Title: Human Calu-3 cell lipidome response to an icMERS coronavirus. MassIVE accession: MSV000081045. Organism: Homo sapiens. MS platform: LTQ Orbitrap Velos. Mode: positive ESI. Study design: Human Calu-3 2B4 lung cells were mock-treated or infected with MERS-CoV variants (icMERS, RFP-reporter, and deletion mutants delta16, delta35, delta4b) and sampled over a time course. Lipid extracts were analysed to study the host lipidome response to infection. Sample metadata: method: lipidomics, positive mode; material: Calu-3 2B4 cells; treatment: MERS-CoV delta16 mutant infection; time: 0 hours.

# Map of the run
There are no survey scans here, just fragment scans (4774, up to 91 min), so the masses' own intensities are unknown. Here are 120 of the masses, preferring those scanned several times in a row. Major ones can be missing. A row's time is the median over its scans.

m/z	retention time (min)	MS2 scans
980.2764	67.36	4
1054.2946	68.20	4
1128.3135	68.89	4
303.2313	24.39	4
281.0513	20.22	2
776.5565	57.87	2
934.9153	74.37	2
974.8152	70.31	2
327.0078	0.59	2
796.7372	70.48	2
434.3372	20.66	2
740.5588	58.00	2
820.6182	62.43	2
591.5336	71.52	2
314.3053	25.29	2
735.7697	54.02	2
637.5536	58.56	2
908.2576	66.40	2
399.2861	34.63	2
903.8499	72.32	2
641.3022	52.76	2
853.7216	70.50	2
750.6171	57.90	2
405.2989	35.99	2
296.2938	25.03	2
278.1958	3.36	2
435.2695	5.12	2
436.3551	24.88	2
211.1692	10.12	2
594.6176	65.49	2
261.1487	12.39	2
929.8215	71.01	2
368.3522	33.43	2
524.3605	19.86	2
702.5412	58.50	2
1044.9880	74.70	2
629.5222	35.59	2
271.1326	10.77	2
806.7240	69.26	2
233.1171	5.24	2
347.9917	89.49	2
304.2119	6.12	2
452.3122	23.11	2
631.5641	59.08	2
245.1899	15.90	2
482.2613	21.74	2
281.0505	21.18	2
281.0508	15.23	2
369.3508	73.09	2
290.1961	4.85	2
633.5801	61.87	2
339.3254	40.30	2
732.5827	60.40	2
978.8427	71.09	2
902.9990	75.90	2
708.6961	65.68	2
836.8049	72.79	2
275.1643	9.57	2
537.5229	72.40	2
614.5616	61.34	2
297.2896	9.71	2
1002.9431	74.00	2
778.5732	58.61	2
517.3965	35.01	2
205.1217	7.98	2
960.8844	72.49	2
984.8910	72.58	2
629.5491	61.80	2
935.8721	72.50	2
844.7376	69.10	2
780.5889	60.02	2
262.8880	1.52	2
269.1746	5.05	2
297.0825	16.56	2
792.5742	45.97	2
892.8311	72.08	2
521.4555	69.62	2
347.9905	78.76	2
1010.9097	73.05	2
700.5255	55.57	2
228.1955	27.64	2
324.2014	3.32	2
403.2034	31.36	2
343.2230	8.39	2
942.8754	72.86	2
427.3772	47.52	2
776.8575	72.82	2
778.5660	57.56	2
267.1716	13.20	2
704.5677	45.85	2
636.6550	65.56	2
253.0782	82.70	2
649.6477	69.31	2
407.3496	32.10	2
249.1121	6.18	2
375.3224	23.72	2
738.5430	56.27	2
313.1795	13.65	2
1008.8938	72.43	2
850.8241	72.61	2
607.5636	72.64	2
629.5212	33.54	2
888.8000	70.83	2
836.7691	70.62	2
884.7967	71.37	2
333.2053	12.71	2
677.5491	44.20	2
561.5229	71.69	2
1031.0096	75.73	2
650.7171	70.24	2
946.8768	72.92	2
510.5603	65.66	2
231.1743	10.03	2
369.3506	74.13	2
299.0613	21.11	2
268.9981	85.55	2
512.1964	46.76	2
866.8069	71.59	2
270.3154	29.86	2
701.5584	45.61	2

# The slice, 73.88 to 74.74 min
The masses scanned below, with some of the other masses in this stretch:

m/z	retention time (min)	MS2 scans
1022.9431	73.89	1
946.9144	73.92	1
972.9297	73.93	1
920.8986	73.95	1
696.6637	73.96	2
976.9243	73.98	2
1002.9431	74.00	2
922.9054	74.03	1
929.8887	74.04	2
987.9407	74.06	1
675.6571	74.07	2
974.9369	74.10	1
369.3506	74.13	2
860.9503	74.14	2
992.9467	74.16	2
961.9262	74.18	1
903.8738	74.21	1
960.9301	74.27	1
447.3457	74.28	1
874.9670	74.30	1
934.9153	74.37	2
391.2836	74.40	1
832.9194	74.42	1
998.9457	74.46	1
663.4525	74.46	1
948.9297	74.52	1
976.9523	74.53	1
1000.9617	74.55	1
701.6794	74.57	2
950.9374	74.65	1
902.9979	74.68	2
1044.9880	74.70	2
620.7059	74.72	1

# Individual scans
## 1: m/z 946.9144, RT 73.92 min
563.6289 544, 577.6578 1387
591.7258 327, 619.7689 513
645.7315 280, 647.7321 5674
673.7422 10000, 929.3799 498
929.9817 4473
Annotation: Tentative composition C61H120NO5+. A better scan would help confirm this.

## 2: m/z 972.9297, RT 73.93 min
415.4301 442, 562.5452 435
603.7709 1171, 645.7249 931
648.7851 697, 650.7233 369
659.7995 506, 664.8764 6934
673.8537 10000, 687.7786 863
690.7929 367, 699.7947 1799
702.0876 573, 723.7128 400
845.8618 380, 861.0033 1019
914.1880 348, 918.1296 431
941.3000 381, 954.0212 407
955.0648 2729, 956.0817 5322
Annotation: Tentative composition C63H122NO5+. A better scan would help confirm this.

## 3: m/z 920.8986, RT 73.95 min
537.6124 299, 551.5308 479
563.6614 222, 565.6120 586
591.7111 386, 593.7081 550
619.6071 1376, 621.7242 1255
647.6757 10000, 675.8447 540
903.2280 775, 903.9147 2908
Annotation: Tentative composition C59H118NO5+.

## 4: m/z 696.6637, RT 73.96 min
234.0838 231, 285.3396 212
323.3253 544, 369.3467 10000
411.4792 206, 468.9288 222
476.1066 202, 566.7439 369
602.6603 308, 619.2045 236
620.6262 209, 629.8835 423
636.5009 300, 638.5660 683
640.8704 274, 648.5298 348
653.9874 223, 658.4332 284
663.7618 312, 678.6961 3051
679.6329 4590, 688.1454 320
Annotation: Tentative composition C47H86NO2+.

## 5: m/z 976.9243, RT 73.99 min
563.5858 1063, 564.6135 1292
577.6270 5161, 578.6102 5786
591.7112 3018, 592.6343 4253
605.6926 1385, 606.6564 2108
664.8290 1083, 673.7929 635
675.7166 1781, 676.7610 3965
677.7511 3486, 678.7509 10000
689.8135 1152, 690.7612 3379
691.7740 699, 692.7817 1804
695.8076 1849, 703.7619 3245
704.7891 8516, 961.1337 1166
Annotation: Tentative composition C62H122NO6+.

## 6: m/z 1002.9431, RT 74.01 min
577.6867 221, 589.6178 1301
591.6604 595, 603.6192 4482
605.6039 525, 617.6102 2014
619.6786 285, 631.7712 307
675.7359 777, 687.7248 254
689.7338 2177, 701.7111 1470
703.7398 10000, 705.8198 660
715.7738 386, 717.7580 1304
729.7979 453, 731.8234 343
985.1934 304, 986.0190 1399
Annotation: Ion formula C64H124NO6+; adduct and structure open. A better scan would help confirm this.

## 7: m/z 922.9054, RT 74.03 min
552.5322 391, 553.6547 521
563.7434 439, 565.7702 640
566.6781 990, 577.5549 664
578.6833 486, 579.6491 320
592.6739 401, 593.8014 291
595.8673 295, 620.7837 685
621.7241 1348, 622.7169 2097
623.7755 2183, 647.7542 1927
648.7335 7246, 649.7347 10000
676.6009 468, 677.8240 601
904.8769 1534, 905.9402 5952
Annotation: Tentative composition C59H118NO5+. The selected precursor is its M+2 isotope peak.

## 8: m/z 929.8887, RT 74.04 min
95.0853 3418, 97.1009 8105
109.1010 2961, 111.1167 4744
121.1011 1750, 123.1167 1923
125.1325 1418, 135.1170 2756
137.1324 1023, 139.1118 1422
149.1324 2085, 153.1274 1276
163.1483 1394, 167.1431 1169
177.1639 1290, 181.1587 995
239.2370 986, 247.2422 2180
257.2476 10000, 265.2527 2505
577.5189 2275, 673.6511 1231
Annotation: Ion C61H117O5+, likely [M+H]+ of C61H116O5; structure open. (p = 0.81).
Annotated peaks: m/z 95.0853 C7H11+; m/z 97.1009 C7H13+; m/z 109.1010 C8H13+; m/z 111.1167 C8H15+; m/z 121.1011 C9H13+; m/z 123.1167 C9H15+; m/z 125.1325 C9H17+; m/z 135.1170 C10H15+; m/z 137.1324 C10H17+; m/z 139.1118 C9H15O+; m/z 149.1324 C11H17+; m/z 153.1274 C10H17O+; m/z 163.1483 C12H19+; m/z 167.1431 C11H19O+; m/z 177.1639 C13H21+; m/z 181.1587 C12H21O+; m/z 239.2370 C16H31O+; m/z 247.2422 C18H31+; m/z 257.2476 C16H33O2+; m/z 265.2527 C18H33O+; m/z 577.5189 C37H69O4+; m/z 673.6511 C45H85O3+

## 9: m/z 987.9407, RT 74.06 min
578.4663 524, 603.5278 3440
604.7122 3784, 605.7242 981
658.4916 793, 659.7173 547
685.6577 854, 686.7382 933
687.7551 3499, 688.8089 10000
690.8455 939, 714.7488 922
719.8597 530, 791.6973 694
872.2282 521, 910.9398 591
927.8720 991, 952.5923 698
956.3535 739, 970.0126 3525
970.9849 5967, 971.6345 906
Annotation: Tentative composition C63H123N2O5+. This ion alone may not settle the call.

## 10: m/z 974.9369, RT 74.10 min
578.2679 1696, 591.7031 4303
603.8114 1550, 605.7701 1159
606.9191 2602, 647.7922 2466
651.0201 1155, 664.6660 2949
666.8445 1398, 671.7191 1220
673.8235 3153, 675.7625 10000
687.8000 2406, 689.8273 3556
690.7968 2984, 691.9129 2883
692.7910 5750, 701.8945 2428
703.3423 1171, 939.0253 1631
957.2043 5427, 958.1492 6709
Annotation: Tentative composition C63H122NO5+. The selected precursor is its M+2 isotope peak.

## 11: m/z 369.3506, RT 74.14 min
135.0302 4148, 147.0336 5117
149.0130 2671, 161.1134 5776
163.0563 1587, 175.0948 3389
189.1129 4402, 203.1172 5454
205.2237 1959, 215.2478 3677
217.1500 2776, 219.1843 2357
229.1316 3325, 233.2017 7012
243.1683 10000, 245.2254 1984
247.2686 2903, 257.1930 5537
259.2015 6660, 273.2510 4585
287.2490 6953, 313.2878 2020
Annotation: Ion formula C27H45+; adduct and structure open. A better scan would help confirm this. Some main peaks are unassigned, so the spectrum may be mixed.

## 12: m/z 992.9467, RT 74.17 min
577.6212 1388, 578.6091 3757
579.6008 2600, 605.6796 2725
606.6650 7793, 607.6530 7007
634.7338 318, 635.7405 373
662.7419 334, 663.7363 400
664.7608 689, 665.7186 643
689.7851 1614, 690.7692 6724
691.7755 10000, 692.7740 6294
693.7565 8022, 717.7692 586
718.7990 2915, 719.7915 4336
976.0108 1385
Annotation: Tentative composition C63H124NO6+. The selected precursor is its M+2 isotope peak.

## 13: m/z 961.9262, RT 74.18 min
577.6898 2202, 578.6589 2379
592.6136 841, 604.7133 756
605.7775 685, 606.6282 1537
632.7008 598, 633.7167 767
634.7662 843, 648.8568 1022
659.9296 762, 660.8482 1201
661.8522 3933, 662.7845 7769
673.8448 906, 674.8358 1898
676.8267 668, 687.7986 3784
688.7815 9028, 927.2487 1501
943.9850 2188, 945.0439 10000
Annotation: Tentative composition C61H121N2O5+. This ion alone may not settle the call.

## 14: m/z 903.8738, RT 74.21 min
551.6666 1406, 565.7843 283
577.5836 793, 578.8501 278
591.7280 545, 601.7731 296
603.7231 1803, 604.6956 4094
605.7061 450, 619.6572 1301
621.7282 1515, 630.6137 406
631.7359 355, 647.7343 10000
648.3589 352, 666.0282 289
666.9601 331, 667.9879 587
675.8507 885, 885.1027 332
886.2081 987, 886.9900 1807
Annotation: Tentative composition C59H115O5+. A better scan would help confirm this.

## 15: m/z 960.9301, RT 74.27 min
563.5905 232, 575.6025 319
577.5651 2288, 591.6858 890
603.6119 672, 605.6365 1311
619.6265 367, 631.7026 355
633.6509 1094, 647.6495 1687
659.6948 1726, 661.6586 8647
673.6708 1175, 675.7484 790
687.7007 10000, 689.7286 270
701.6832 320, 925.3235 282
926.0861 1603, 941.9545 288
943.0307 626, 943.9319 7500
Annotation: Tentative composition C62H122NO5+. (p = 0.58).
Annotated peaks: m/z 687.7007 C47H91O2+

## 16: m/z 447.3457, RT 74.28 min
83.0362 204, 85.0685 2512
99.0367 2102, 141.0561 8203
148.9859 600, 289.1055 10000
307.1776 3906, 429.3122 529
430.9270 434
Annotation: Tentative composition C28H47O4+. A better scan would help confirm this. Some main peaks are unassigned, so the spectrum may be mixed.

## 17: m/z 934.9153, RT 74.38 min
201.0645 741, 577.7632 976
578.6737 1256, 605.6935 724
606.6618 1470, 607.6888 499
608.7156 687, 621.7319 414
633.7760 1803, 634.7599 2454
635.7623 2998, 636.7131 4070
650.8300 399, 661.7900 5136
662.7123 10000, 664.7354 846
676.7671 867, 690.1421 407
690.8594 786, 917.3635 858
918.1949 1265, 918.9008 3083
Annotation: Tentative composition C60H120NO5+. A better scan would help confirm this.

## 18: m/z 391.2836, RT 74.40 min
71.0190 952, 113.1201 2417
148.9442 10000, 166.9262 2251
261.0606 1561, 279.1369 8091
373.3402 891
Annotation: Tentative composition C24H39O4+. A better scan would help confirm this. Some main peaks are unassigned, so the spectrum may be mixed.

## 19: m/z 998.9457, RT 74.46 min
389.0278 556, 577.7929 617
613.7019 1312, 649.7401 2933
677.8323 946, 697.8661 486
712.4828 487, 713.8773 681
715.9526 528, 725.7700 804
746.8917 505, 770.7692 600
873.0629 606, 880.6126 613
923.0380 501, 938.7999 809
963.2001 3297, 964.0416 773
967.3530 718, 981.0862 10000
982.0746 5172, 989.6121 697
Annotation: Tentative composition C65H124NO5+. A better scan would help confirm this.

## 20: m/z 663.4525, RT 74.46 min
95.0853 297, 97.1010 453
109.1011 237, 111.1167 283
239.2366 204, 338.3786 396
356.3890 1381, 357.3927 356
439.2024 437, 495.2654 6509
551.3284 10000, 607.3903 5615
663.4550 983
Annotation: [M+H]+ of C42H63O4P; best candidate, uncertain: Tris(2,4-di-tert-butylphenyl)phosphate, CC(C)(C)c1ccc(OP(=O)(Oc2ccc(C(C)(C)C)cc2C(C)(C)C)Oc2ccc(C(C)(C)C)cc2C(C)(C)C)c(C(C)(C)C)c1. (p = 0.65).
Annotated peaks: m/z 97.1010 C7H13+; m/z 439.2024 C26H32O4P+; m/z 495.2654 C30H40O4P+; m/z 551.3284 C34H48O4P+; m/z 607.3903 C38H56O4P+ (C4H8 lost); m/z 663.4550 precursor
Structure candidates for C42H63O4P [M+H]+, most likely first: Tris(2,4-di-tert-butylphenyl)phosphate, CC(C)(C)c1ccc(OP(=O)(Oc2ccc(C(C)(C)C)cc2C(C)(C)C)Oc2ccc(C(C)(C)C)cc2C(C)(C)C)c(C(C)(C)C)c1 (65%); not listed (35%)

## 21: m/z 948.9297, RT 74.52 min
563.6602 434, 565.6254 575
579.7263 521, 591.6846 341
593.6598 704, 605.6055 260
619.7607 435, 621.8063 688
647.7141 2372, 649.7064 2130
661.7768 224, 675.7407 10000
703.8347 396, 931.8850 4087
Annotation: Tentative composition C61H122NO5+.

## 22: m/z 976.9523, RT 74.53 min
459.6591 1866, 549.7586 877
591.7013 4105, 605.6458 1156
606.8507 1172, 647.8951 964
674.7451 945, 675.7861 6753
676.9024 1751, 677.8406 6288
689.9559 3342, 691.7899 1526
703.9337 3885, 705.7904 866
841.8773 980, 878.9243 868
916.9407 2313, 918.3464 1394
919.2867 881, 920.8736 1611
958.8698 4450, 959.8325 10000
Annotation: Tentative composition C63H124NO5+. The selected precursor is its M+2 isotope peak.

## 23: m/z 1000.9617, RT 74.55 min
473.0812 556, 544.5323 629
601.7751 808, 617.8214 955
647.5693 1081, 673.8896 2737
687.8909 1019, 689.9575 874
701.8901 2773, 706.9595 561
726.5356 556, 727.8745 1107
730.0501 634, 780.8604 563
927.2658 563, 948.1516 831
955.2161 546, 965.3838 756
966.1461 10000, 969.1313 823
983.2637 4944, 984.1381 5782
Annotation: Tentative composition C65H126NO5+. A better scan would help confirm this.

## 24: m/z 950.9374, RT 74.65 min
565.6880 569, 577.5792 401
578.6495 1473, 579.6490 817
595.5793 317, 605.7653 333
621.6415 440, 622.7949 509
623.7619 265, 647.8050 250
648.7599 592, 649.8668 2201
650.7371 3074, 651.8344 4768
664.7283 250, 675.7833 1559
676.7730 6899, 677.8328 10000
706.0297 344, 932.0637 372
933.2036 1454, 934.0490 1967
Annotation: Tentative composition C61H122NO5+. The selected precursor is its M+2 isotope peak.

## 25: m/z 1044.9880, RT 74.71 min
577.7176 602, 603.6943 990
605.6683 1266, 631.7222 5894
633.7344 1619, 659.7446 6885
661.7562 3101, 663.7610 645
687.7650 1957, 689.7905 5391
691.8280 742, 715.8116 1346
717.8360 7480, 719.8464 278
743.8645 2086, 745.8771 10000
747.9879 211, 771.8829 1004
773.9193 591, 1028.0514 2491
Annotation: Tentative composition C67H130NO6+.

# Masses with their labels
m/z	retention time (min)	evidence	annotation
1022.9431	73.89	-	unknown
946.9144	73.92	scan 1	tentatively C61H120NO5+
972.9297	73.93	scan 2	tentatively C63H122NO5+
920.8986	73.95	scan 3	tentatively C59H118NO5+
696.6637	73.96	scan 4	tentatively C47H86NO2+
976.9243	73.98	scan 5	tentatively C62H122NO6+
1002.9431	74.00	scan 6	probably C64H124NO6+
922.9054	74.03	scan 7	perhaps an isotope peak of C59H118NO5+
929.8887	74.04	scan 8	probably C61H116O5 [M+H]+
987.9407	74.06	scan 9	tentatively C63H123N2O5+
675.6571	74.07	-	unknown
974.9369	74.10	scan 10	perhaps an isotope peak of C63H122NO5+
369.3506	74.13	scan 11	probably C27H45+ (the spectrum may be mixed)
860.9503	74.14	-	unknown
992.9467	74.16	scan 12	perhaps an isotope peak of C63H124NO6+
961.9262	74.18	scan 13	tentatively C61H121N2O5+
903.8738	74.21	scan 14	tentatively C59H115O5+
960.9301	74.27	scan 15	tentatively C62H122NO5+
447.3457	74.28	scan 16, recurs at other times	tentatively C28H47O4+ (the spectrum may be mixed) (perhaps background, or a peak's tail)
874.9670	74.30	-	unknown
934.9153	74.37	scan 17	tentatively C60H120NO5+
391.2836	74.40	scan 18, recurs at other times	tentatively C24H39O4+ (the spectrum may be mixed) (perhaps background, or a peak's tail)
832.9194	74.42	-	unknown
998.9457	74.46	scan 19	tentatively C65H124NO5+
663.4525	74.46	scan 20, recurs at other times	tentatively Tris(2,4-di-tert-butylphenyl)phosphate, C42H63O4P [M+H]+, usually a lab contaminant (perhaps background, or a peak's tail)
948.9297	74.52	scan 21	tentatively C61H122NO5+
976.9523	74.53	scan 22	perhaps an isotope peak of C63H124NO5+
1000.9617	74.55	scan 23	tentatively C65H126NO5+
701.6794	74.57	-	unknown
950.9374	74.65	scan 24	perhaps an isotope peak of C61H122NO5+
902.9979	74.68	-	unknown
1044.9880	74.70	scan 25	tentatively C67H130NO6+
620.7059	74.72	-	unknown